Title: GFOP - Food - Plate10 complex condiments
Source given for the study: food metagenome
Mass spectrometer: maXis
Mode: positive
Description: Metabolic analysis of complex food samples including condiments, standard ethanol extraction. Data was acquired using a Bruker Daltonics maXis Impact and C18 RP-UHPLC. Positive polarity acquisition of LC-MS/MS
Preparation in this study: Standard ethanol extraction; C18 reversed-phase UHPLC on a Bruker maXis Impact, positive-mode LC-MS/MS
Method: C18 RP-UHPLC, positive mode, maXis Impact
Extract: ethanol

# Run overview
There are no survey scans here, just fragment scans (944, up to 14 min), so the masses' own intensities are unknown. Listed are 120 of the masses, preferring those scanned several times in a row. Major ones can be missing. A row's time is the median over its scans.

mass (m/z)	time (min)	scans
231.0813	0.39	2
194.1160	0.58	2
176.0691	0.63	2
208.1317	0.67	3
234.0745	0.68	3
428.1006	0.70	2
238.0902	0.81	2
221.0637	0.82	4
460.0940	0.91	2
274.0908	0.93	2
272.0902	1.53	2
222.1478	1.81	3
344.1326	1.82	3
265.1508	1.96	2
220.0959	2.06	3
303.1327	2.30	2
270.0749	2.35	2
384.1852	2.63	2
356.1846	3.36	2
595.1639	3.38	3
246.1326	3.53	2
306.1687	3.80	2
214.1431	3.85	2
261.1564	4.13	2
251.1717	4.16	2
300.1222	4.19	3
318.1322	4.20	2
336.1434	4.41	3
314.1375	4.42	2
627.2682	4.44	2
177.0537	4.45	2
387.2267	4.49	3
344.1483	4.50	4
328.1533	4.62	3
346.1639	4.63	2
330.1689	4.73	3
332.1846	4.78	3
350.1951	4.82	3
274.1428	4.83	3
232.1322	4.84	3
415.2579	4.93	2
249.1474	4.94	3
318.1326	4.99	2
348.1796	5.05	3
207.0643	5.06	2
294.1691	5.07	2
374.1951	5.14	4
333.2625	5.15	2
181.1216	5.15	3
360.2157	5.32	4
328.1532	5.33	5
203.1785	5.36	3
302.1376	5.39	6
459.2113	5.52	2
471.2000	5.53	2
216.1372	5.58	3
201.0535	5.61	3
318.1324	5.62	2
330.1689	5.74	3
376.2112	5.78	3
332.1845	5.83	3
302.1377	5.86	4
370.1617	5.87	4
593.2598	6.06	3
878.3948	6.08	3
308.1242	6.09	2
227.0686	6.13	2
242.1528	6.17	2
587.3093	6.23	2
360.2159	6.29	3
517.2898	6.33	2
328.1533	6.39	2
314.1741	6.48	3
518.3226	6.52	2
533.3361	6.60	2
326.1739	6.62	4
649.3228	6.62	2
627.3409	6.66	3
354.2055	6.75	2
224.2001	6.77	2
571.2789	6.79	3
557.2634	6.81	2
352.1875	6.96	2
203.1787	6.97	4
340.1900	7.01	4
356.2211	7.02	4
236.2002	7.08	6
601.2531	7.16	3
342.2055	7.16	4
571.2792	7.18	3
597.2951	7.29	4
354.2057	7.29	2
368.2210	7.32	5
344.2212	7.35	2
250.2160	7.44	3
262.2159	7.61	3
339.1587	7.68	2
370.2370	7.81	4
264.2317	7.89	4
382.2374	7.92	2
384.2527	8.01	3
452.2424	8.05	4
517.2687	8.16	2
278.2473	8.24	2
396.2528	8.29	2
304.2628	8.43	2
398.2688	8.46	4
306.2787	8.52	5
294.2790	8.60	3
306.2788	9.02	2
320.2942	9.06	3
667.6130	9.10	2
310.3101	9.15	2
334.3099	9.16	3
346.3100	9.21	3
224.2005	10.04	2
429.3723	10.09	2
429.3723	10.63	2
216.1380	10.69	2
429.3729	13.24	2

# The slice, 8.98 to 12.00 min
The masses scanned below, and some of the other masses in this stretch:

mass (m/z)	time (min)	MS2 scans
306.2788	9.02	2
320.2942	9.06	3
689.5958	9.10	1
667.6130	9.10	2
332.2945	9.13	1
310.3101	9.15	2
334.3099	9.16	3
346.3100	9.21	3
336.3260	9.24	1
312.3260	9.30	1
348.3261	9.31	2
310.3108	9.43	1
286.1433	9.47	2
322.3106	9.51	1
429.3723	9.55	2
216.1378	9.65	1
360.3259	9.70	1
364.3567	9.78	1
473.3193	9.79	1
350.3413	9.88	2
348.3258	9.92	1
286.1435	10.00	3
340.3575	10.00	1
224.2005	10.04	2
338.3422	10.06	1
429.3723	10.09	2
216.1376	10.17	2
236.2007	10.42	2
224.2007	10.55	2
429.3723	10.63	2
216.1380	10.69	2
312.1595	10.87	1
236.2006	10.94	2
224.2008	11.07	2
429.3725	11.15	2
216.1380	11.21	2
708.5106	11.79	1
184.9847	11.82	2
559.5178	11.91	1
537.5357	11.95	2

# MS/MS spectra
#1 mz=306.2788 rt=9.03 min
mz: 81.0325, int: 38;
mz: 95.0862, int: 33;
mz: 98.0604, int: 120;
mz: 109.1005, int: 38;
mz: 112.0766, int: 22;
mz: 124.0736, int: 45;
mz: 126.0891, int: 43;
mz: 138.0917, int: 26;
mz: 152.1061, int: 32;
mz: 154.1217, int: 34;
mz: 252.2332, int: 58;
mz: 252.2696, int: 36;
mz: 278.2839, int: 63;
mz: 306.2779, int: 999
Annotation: Tentatively the lipid FA 16:2 amide of pyrrolidine (C20H35NO, [M+H]+). Estimated probability 0.75.
Fragment ions:
  81.0325 C5H5O+
  98.0604 C5H8NO+
  109.1005 C8H13+
  138.0917 C8H12NO+
  152.1061 C9H14NO+
  154.1217 C9H16NO+
  278.2839 C19H36N+ (loss of CO)
  306.2779 C20H36NO+ precursor

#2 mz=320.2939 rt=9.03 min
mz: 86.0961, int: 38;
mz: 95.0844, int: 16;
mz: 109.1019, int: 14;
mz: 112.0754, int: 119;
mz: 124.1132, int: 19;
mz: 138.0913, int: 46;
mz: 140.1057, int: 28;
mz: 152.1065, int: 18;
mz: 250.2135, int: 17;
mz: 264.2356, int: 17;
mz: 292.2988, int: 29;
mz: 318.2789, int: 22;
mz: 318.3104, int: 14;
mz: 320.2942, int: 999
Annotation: Tentatively the lipid FA 16:2 amide of piperidine (C21H37NO, [M+H]+). Estimated probability 0.64.
Fragment ions:
  86.0961 C5H12N+
  95.0844 C7H11+
  112.0754 C6H10NO+
  138.0913 C8H12NO+
  140.1057 C8H14NO+
  152.1065 C9H14NO+
  292.2988 C20H38N+ (loss of CO)
  320.2942 C21H38NO+ precursor

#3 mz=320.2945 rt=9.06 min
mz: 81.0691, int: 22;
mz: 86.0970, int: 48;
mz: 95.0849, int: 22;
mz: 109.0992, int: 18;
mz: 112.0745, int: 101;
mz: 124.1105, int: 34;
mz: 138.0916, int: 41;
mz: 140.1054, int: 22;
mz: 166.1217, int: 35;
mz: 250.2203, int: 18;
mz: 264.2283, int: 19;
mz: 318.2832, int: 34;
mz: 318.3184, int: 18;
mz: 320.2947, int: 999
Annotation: The ion is C21H38NO+. Estimated probability 0.92.
Fragment ions:
  81.0691 C6H9+
  86.0970 C5H12N+
  95.0849 C7H11+
  112.0745 C6H10NO+
  138.0916 C8H12NO+
  140.1054 C8H14NO+
  166.1217 C10H16NO+
  320.2947 C21H38NO+ precursor

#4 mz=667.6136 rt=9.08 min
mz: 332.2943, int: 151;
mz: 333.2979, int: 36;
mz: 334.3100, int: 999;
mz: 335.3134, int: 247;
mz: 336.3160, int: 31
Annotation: Possibly a dimer of the ion at 334.3100. Tentative formulas, best first: C44H79N2O2+ 0.12.

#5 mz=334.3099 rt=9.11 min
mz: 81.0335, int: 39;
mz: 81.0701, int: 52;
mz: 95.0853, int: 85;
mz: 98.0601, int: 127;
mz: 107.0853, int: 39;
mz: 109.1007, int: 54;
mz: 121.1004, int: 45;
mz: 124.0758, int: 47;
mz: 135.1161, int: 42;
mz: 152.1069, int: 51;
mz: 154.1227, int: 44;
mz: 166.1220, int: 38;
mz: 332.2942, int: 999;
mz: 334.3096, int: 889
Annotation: The ion is C22H40NO+.

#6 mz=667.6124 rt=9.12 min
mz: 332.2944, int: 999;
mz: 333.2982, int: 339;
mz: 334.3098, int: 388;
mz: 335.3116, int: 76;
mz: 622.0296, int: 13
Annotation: Tentatively the lipid FA 18:3 amide of isobutylamine (C22H39NO, [2M+H]+). Another ion of the same compound would help confirm this. Estimated probability 0.56.
Fragment ions:
  332.2944 C22H38NO+
  334.3098 C22H40NO+

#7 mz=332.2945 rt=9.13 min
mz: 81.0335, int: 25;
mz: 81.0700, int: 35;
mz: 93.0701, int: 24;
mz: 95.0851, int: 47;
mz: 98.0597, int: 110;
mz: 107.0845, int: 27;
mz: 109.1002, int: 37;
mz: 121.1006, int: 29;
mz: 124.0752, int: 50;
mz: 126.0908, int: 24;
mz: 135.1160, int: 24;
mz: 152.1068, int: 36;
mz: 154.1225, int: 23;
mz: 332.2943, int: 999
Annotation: Likely the lipid FA 18:3 amide of pyrrolidine (C22H37NO, [M+H]+). Estimated probability 0.73.
Fragment ions:
  81.0335 C5H5O+
  81.0700 C6H9+
  93.0701 C7H9+
  95.0851 C7H11+
  98.0597 C5H8NO+
  107.0845 C8H11+
  109.1002 C8H13+
  121.1006 C9H13+
  124.0752 C7H10NO+
  126.0908 C7H12NO+
  135.1160 C10H15+
  152.1068 C9H14NO+
  154.1225 C9H16NO+
  332.2943 C22H38NO+ precursor

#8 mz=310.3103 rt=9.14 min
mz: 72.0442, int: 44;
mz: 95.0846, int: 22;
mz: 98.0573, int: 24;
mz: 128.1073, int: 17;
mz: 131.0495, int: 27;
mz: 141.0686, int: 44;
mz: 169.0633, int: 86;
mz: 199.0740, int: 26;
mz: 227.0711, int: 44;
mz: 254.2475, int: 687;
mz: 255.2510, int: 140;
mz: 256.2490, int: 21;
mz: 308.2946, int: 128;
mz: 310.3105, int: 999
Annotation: Likely formula C20H39NO ([M+H]+, ion C20H40NO+). Estimated probability 0.84.
Fragment ions:
  72.0442 C3H6NO+
  254.2475 C16H32NO+ (loss of C4H8)
  310.3105 C20H40NO+ precursor

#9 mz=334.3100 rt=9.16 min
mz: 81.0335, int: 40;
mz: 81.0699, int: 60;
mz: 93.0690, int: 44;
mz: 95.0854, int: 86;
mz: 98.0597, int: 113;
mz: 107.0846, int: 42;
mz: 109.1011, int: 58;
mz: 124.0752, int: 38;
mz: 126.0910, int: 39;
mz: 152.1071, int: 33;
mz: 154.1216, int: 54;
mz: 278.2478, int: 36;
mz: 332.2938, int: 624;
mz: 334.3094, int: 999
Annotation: Appears at about the same time as scan 6, and together they fit one molecule, C22H39NO, as [2M+H]+ there and [M+H]+ here. The ion is then C22H40NO+.

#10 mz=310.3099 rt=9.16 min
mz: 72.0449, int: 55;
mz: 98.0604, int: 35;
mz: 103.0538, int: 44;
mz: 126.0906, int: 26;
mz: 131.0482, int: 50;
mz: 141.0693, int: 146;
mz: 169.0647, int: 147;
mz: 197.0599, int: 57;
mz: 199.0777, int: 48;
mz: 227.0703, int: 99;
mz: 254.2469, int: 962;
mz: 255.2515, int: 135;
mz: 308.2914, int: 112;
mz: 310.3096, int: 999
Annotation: Likely formula C20H39NO ([M+H]+, ion C20H40NO+). Estimated probability 0.84.
Fragment ions:
  72.0449 C3H6NO+
  254.2469 C16H32NO+ (loss of C4H8)
  310.3096 C20H40NO+ precursor

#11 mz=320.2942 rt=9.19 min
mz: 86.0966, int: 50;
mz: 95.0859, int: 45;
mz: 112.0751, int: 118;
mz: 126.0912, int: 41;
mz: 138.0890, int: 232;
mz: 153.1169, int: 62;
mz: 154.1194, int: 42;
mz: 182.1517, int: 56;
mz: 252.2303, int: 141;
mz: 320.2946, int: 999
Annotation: Tentative composition C21H38NO+. Estimated probability 0.71.
Candidates for C21H37NO [M+H]+, with the chance of each:
  CCCCCCC1=C(C(C)C)C2CC(C)CC(=O)N2CC(C)C1, p=11%
  2-heptadeca-1,3-dienyl-5,6-dihydro-4H-1,3-oxazine, CCCCCCCCCCCCCC=CC=CC1=NCCCO1, p=4%
  other, p=85%
Fragment ions:
  86.0966 C5H12N+
  95.0859 C7H11+
  112.0751 C6H10NO+
  126.0912 C7H12NO+
  252.2303 C16H30NO+ (loss of C5H8)
  320.2946 C21H38NO+ precursor

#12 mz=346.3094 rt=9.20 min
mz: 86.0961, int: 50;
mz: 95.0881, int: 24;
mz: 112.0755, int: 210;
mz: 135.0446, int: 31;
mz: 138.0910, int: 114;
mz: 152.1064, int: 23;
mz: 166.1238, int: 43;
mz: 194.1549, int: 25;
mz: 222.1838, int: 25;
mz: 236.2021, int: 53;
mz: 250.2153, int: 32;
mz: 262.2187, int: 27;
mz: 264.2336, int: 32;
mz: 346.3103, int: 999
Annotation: Tentatively the lipid FA 18:3 amide of piperidine (C23H39NO, [M+H]+). Estimated probability 0.76.
Fragment ions:
  86.0961 C5H12N+
  112.0755 C6H10NO+
  138.0910 C8H12NO+
  152.1064 C9H14NO+
  222.1838 C14H24NO+
  250.2153 C16H28NO+ (loss of C7H12)
  346.3103 C23H40NO+ precursor

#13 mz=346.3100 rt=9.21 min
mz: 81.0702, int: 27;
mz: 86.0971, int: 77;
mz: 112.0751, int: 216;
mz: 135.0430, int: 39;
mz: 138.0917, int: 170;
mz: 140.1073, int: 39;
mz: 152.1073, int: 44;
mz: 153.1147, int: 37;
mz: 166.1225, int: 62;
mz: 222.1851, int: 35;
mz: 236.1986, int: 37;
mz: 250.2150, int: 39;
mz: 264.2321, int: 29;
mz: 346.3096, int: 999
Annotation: Tentatively the lipid FA 18:3 amide of piperidine (C23H39NO, [M+H]+). Estimated probability 0.75.
Fragment ions:
  81.0702 C6H9+
  112.0751 C6H10NO+
  140.1073 C8H14NO+
  166.1225 C10H16NO+
  222.1851 C14H24NO+
  236.1986 C15H26NO+
  250.2150 C16H28NO+ (loss of C7H12)
  264.2321 C17H30NO+ (loss of C6H10)
  346.3096 C23H40NO+ precursor

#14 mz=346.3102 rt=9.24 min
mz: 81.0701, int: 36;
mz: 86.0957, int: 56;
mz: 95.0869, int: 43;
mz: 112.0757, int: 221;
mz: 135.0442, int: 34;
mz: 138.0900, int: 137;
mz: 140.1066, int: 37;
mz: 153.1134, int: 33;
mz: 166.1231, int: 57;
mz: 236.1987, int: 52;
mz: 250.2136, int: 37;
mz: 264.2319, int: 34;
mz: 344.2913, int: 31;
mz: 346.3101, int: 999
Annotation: Tentatively the lipid FA 18:3 amide of piperidine (C23H39NO, [M+H]+). Estimated probability 0.75.
Fragment ions:
  81.0701 C6H9+
  86.0957 C5H12N+
  112.0757 C6H10NO+
  138.0900 C8H12NO+
  140.1066 C8H14NO+
  236.1987 C15H26NO+
  264.2319 C17H30NO+ (loss of C6H10)
  346.3101 C23H40NO+ precursor

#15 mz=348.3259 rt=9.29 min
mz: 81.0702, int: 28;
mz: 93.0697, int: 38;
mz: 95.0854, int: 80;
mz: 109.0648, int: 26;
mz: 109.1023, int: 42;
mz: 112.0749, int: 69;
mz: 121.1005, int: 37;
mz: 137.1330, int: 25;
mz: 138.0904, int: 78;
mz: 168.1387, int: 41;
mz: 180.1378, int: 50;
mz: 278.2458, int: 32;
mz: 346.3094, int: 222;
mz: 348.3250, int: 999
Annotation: Tentative composition C23H42NO+. Estimated probability 0.80.
Fragment ions:
  81.0702 C6H9+
  93.0697 C7H9+
  95.0854 C7H11+
  109.0648 C7H9O+
  112.0749 C6H10NO+
  121.1005 C9H13+
  138.0904 C8H12NO+
  180.1378 C11H18NO+
  278.2458 C18H32NO+ (loss of C5H10)
  348.3250 C23H42NO+ precursor

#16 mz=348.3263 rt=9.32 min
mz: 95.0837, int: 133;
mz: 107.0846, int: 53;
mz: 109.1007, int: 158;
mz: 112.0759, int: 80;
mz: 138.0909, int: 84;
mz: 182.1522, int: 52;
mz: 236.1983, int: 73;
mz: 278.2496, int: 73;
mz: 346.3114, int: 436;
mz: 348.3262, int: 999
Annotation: Tentative composition C23H42NO+. This scan alone may not settle the call.

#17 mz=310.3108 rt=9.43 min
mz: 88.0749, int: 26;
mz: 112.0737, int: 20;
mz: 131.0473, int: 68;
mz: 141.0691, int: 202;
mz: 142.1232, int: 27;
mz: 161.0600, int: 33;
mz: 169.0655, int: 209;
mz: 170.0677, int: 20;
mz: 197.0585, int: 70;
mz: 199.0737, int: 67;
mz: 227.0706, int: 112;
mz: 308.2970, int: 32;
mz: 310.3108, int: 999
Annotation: Small ions: 88.0749 C4H10NO+.

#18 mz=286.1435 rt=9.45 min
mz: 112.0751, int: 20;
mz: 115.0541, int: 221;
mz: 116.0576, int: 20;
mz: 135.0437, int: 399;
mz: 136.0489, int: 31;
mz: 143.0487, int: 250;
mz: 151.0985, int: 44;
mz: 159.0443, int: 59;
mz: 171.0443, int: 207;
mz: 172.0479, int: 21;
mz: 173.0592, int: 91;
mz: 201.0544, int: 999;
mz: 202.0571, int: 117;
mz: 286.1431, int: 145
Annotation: Putatively Piperine (C17H19NO3, [M+H]+): O=C(C=CC=Cc1ccc2c(c1)OCO2)N1CCCCC1. (Alkaloids and derivatives).
Fragment ions:
  112.0751 C6H10NO+ (*C(=O)N1CCCCC1)
  115.0541 C9H7+
  143.0487 C10H7O+
  159.0443 C10H7O2+
  171.0443 C11H7O2+
  173.0592 C11H9O2+ (*C=CC=Cc1ccc2c(c1)OCO2)
  201.0544 C12H9O3+ (*C(=O)C=CC=Cc1ccc2c(c1)OCO2)
  286.1431 C17H20NO3+ precursor

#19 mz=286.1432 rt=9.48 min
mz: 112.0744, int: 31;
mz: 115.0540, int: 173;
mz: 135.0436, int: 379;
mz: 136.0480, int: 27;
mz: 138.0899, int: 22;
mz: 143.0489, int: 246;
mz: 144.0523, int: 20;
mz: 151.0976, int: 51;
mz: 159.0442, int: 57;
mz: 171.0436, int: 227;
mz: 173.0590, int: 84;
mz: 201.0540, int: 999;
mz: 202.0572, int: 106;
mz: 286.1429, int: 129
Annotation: Piperine, C17H19NO3, [M+H]+, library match (level 2). SMILES O1COc2cc(C=CC=CC(=O)N3CCCCC3)ccc21 No standard was run, so an isomer is possible. (Alkaloids and derivatives).
Fragment ions:
  112.0744 C6H10NO+ (*C(=O)N1CCCCC1)
  115.0540 C9H7+
  143.0489 C10H7O+
  159.0442 C10H7O2+
  171.0436 C11H7O2+
  173.0590 C11H9O2+ (*C=CC=Cc1ccc2c(c1)OCO2)
  201.0540 C12H9O3+ (*C(=O)C=CC=Cc1ccc2c(c1)OCO2)
  286.1429 C17H20NO3+ precursor

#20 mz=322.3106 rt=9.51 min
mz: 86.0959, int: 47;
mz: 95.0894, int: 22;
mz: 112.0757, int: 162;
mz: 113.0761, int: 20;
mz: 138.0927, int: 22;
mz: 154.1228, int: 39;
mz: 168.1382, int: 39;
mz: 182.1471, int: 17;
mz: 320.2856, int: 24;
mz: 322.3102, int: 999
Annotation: Tentatively the lipid FA 16:1 amide of piperidine (C21H39NO, [M+H]+). Estimated probability 0.63.
Fragment ions:
  86.0959 C5H12N+
  112.0757 C6H10NO+
  154.1228 C9H16NO+
  168.1382 C10H18NO+
  322.3102 C21H40NO+ precursor

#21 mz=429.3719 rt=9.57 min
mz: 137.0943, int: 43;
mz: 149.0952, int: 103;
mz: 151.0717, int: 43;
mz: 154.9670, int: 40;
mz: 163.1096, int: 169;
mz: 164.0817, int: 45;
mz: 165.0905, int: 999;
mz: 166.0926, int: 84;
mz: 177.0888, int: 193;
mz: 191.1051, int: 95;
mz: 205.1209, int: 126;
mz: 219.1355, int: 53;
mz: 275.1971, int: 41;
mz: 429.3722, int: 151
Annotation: The ion is C29H49O2+. Estimated probability 0.98. Class: Prenol lipids.
Candidates for C29H48O2 [M+H]+, with the chance of each:
  Cc1c(C)c2c(c(C)c1O)CCC(C)(C=CCC(C)CCCC(C)CCCC(C)C)O2, p=26%
  other, p=74%
Fragment ions:
  149.0952 C10H13O+
  165.0905 C10H13O2+
  191.1051 C12H15O2+
  205.1209 C13H17O2+
  429.3722 C29H49O2+ precursor

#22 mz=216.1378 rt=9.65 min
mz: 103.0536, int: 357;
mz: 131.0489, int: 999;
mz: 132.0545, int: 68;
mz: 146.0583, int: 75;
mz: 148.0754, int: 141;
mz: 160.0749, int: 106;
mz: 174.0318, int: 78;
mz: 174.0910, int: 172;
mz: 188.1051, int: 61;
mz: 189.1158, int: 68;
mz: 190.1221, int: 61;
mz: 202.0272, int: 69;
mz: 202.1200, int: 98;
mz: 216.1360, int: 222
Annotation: Likely formula C14H17NO ([M+H]+, ion C14H18NO+). Estimated probability 0.87.
Candidates for C14H17NO [M+H]+, with the chance of each:
  N-cyclopentyl-3-phenylprop-2-enamide, O=C(C=Cc1ccccc1)NC1CCCC1, p=4%
  CC=CCCNC(=O)C=Cc1ccccc1 (in silico), p=3%
  CC(C)=CCNC(=O)C=Cc1ccccc1 (in silico), p=3%
  other, p=90%
Fragment ions:
  103.0536 C8H7+
  131.0489 C9H7O+ (loss of C5H11N)
  148.0754 C9H10NO+ (loss of C5H8)
  160.0749 C10H10NO+ (loss of C4H8)
  174.0910 C11H12NO+ (loss of C3H6)
  188.1051 C12H14NO+ (loss of C2H4)
  190.1221 C12H16NO+ (loss of C2H2)
  216.1360 C14H18NO+ precursor

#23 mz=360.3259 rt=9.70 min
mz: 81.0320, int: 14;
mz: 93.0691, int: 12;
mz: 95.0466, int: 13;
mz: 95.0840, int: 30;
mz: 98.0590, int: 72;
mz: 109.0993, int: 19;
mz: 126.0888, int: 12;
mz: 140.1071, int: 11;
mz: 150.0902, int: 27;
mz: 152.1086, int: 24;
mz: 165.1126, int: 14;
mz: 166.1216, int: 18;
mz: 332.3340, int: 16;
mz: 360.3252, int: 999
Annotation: Small ions: 140.1071 C8H14NO+, 93.0691 C7H9+.

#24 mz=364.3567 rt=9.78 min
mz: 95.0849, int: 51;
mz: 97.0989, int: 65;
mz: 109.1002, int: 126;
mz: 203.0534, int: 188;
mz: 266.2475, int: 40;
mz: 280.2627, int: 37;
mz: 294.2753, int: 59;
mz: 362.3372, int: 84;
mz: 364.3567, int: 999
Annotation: Small ions: 109.1002 C8H13+, 95.0849 C7H11+.

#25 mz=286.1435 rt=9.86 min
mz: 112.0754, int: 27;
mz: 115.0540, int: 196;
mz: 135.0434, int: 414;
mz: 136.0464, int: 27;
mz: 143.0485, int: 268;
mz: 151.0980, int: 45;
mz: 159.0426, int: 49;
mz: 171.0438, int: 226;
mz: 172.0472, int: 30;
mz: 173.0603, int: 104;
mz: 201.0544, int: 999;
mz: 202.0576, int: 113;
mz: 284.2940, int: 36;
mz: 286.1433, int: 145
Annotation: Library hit: Piperine; C17H19NO3; [M+H]+; O=C(C=CC=Cc1ccc2c(c1)OCO2)N1CCCCC1. (Alkaloids and derivatives).
Fragment ions:
  112.0754 C6H10NO+ (*C(=O)N1CCCCC1)
  115.0540 C9H7+
  143.0485 C10H7O+
  159.0426 C10H7O2+
  171.0438 C11H7O2+
  201.0544 C12H9O3+ (*C(=O)C=CC=Cc1ccc2c(c1)OCO2)
  286.1433 C17H20NO3+ precursor

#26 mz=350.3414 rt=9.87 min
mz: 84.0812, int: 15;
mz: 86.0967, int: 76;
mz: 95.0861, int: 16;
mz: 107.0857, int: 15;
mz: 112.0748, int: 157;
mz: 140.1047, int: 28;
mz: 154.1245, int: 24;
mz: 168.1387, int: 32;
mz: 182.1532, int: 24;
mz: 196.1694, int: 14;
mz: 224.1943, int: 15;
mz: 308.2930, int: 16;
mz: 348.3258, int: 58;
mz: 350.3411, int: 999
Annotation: Likely the lipid FA 18:1 amide of piperidine (C23H43NO, [M+H]+). Estimated probability 0.83.
Fragment ions:
  84.0812 C5H10N+
  86.0967 C5H12N+
  95.0861 C7H11+
  107.0857 C8H11+
  112.0748 C6H10NO+
  182.1532 C11H20NO+
  196.1694 C12H22NO+
  308.2930 C20H38NO+ (loss of C3H6)
  350.3411 C23H44NO+ precursor

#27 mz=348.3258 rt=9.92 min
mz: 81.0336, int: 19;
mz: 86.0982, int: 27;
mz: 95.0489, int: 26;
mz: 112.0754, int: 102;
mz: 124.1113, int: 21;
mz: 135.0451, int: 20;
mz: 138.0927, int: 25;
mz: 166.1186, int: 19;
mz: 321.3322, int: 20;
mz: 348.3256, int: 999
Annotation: Tentative formulas, best first: C23H42NO+ 0.63. If right, neutral C23H41NO, [M+H]+. If C23H42NO+: assigned product ions: 124.1113 C8H14N+, 112.0754 C6H10NO+, 95.0489 C6H7O+, 81.0336 C5H5O+.

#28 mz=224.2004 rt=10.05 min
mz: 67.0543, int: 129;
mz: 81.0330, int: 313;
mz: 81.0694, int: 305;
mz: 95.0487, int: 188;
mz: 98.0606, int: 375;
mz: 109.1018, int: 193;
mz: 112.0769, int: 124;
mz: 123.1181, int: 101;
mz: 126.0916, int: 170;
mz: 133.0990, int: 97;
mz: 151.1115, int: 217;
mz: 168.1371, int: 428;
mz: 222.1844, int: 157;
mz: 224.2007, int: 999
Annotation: Likely the lipid FA 10:2 amide of isobutylamine (C14H25NO, [M+H]+). Estimated probability 0.89.
Fragment ions:
  67.0543 C5H7+
  81.0330 C5H5O+
  81.0694 C6H9+
  95.0487 C6H7O+
  126.0916 C7H12NO+ (loss of C7H14)
  151.1115 C10H15O+ (loss of C4H11N)
  168.1371 C10H18NO+ (loss of C4H8)
  224.2007 C14H26NO+ precursor

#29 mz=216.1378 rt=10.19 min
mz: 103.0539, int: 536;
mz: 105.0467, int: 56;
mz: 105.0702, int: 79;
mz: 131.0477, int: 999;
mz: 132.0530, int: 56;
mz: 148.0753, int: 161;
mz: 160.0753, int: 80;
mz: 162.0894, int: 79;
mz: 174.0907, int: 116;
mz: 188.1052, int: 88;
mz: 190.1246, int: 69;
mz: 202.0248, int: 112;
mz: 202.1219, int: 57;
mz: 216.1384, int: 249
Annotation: Likely formula C14H17NO ([M+H]+, ion C14H18NO+). Estimated probability 0.87.
Candidates for C14H17NO [M+H]+, with the chance of each:
  N-cyclopentyl-3-phenylprop-2-enamide, O=C(C=Cc1ccccc1)NC1CCCC1, p=4%
  CC=CCCNC(=O)C=Cc1ccccc1 (in silico), p=3%
  CC(C)=CCNC(=O)C=Cc1ccccc1 (in silico), p=3%
  other, p=90%
Fragment ions:
  103.0539 C8H7+
  105.0702 C8H9+
  131.0477 C9H7O+ (loss of C5H11N)
  148.0753 C9H10NO+ (loss of C5H8)
  160.0753 C10H10NO+ (loss of C4H8)
  174.0907 C11H12NO+ (loss of C3H6)
  188.1052 C12H14NO+ (loss of C2H4)
  202.1219 C13H16NO+ (loss of CH2)
  216.1384 C14H18NO+ precursor

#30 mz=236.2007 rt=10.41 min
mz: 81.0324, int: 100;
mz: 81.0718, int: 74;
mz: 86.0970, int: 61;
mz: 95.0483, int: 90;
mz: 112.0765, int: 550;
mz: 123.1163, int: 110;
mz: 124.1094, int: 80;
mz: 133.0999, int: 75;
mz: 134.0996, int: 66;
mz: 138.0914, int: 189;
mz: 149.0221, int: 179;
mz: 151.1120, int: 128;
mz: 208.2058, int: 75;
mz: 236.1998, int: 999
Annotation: Losses from the precursor: CO to 208.2058. Small ions: 138.0914 C8H12NO+, 133.0999 C10H13+, 123.1163 C9H15+.

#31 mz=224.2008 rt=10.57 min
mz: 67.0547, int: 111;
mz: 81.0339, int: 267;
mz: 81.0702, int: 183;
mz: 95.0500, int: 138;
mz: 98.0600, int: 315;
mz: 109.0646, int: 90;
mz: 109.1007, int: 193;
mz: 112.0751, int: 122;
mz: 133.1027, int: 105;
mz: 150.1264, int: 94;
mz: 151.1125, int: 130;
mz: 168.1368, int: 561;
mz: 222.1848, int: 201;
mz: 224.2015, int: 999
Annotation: Tentative formulas, best first: C14H26NO+ 0.59. If C14H26NO+: assigned product ions: 168.1368 C10H18NO+, 150.1264 C10H16N+, 112.0751 C6H10NO+, 109.1007 C8H13+, 109.0646 C7H9O+, 98.0600 C5H8NO+, 81.0702 C6H9+, 81.0339 C5H5O+, 67.0547 C5H7+.

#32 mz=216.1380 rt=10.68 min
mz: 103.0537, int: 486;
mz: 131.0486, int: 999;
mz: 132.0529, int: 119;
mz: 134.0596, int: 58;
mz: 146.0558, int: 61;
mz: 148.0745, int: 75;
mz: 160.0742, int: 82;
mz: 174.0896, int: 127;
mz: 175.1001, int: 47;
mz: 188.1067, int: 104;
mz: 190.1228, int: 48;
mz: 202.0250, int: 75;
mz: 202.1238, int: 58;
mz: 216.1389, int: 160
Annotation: Likely formula C14H17NO ([M+H]+, ion C14H18NO+). Estimated probability 0.87.
Candidates for C14H17NO [M+H]+, with the chance of each:
  N-cyclopentyl-3-phenylprop-2-enamide, O=C(C=Cc1ccccc1)NC1CCCC1, p=4%
  CC=CCCNC(=O)C=Cc1ccccc1 (in silico), p=3%
  CC(C)=CCNC(=O)C=Cc1ccccc1 (in silico), p=3%
  other, p=90%
Fragment ions:
  103.0537 C8H7+
  131.0486 C9H7O+ (loss of C5H11N)
  134.0596 C8H8NO+ (loss of C6H10)
  148.0745 C9H10NO+ (loss of C5H8)
  160.0742 C10H10NO+ (loss of C4H8)
  174.0896 C11H12NO+ (loss of C3H6)
  188.1067 C12H14NO+ (loss of C2H4)
  190.1228 C12H16NO+ (loss of C2H2)
  216.1389 C14H18NO+ precursor

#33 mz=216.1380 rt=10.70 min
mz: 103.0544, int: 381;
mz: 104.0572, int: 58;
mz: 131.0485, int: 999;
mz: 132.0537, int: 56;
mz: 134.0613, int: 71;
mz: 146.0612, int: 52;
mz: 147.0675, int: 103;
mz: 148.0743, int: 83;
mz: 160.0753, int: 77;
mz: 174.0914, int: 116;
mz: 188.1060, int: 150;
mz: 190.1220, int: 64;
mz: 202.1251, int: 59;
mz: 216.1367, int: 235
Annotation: Likely formula C14H17NO ([M+H]+, ion C14H18NO+). Estimated probability 0.86.
Candidates for C14H17NO [M+H]+, with the chance of each:
  N-cyclopentyl-3-phenylprop-2-enamide, O=C(C=Cc1ccccc1)NC1CCCC1, p=4%
  CC=CCCNC(=O)C=Cc1ccccc1 (in silico), p=3%
  CC(C)=CCNC(=O)C=Cc1ccccc1 (in silico), p=3%
  other, p=90%
Fragment ions:
  103.0544 C8H7+
  131.0485 C9H7O+ (loss of C5H11N)
  147.0675 C9H9NO+•
  148.0743 C9H10NO+ (loss of C5H8)
  160.0753 C10H10NO+ (loss of C4H8)
  174.0914 C11H12NO+ (loss of C3H6)
  188.1060 C12H14NO+ (loss of C2H4)
  190.1220 C12H16NO+ (loss of C2H2)
  216.1367 C14H18NO+ precursor

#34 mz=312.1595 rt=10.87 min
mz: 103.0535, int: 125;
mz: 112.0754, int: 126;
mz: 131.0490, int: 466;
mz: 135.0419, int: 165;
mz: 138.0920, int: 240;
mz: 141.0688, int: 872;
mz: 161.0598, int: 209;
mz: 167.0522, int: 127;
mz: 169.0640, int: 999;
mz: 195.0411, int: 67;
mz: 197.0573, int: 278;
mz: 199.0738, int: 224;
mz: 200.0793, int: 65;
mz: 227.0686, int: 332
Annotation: [M+H]+ of C19H21NO3; best candidate, uncertain: Piperettine, O=C(C=CC=CC=Cc1ccc2c(c1)OCO2)N1CCCCC1. Estimated probability 0.70. Class: Benzodioxoles.
Candidates for C19H21NO3 [M+H]+, with the chance of each:
  Piperettine, O=C(C=CC=CC=Cc1ccc2c(c1)OCO2)N1CCCCC1, p=70%
  other, p=30%
Fragment ions:
  103.0535 C8H7+
  112.0754 C6H10NO+
  131.0490 C9H7O+
  141.0688 C11H9+
  161.0598 C10H9O2+
  169.0640 C12H9O+
  199.0738 C13H11O2+
  227.0686 C14H11O3+ (loss of C5H11N)

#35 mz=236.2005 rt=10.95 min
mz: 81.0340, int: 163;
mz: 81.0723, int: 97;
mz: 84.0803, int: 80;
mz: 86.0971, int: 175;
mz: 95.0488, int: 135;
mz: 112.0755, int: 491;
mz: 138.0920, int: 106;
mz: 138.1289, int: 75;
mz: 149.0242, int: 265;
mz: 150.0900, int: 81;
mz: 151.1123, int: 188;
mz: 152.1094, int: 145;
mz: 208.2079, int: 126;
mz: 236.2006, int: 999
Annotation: Small ions: 112.0755 C6H10NO+, 95.0488 C6H7O+, 84.0803 C5H10N+, 81.0340 C5H5O+.

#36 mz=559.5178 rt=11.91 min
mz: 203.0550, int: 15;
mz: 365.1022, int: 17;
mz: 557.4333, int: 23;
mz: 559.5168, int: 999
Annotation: The ion is C34H68N2NaO2+. Another ion of the same compound would help confirm this.

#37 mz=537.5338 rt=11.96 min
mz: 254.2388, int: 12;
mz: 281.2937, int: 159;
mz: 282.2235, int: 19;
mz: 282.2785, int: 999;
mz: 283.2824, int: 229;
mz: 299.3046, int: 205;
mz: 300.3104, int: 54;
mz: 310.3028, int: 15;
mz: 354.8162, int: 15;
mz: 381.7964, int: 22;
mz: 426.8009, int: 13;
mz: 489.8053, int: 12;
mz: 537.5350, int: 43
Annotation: Tentatively N-[2-(hexadecanoylamino)ethyl]hexadecanamide, CCCCCCCCCCCCCCCC(=O)NCCNC(=O)CCCCCCCCCCCCCCC or a related isomer (C34H68N2O2, [M+H]+). Estimated probability 0.68. Class: Fatty Acyls.
Fragment ions:
  281.2937 C18H37N2+
  282.2785 C18H36NO+
  299.3046 C18H39N2O+
  537.5350 C34H69N2O2+ precursor

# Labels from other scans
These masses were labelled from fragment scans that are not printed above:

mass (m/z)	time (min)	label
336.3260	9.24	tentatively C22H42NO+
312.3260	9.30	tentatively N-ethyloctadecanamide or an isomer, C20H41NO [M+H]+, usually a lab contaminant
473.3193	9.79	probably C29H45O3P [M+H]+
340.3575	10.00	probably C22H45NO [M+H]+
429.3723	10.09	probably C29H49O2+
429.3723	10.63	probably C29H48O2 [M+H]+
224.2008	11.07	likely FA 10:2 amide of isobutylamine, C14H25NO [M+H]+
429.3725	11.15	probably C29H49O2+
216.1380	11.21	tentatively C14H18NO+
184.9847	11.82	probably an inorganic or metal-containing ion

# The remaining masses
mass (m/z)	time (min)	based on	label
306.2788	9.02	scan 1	tentatively FA 16:2 amide of pyrrolidine, C20H35NO [M+H]+
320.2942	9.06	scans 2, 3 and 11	tentatively FA 16:2 amide of piperidine, C21H37NO [M+H]+
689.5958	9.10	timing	probably [2M+Na]+ of the molecule that gives 667.6130 (tentatively FA 18:3 amide of isobutylamine)
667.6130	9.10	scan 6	tentatively FA 18:3 amide of isobutylamine, C22H39NO [2M+H]+
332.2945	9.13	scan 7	likely FA 18:3 amide of pyrrolidine, C22H37NO [M+H]+
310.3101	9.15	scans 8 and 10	probably C20H39NO [M+H]+
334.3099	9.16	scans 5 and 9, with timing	probably [M+H]+ of the molecule that gives 667.6130 (tentatively FA 18:3 amide of isobutylamine)
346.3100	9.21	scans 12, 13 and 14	tentatively FA 18:3 amide of piperidine, C23H39NO [M+H]+
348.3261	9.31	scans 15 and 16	tentatively C23H42NO+
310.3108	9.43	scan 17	unknown
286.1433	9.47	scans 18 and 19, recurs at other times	putatively Piperine, C17H19NO3 [M+H]+ (perhaps background, or a peak's tail)
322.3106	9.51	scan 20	tentatively FA 16:1 amide of piperidine, C21H39NO [M+H]+
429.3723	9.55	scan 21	C29H49O2+
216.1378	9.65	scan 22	probably C14H17NO [M+H]+
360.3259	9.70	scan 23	unknown
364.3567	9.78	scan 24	unknown
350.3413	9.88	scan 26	likely FA 18:1 amide of piperidine, C23H43NO [M+H]+
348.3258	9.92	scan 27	unknown
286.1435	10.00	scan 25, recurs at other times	putatively Piperine, C17H19NO3 [M+H]+ (perhaps background, or a peak's tail)
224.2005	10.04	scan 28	likely FA 10:2 amide of isobutylamine, C14H25NO [M+H]+
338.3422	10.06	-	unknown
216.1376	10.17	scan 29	probably C14H17NO [M+H]+
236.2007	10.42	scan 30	unknown
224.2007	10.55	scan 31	unknown
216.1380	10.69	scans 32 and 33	probably C14H17NO [M+H]+
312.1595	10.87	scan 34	tentatively Piperettine, C19H21NO3 [M+H]+
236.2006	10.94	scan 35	unknown
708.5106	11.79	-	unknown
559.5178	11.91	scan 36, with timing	probably [M+Na]+ of the molecule that gives 537.5357 (tentatively N-[2-(hexadecanoylamino)ethyl]hexadecanamide or an isomer), usually a lab contaminant
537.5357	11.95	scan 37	tentatively N-[2-(hexadecanoylamino)ethyl]hexadecanamide or an isomer, C34H68N2O2 [M+H]+, usually a lab contaminant

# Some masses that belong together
- At 9.10 min, 3 masses probably come from one molecule, tentatively FA 18:3 amide of isobutylamine (C22H39NO): 667.6130 [2M+H]+, 334.3099 [M+H]+ and 689.5958 [2M+Na]+.
- At 11.95 min, 2 masses probably come from one molecule, tentatively N-[2-(hexadecanoylamino)ethyl]hexadecanamide or an isomer (C34H68N2O2), usually a lab contaminant: 537.5357 [M+H]+ and 559.5178 [M+Na]+.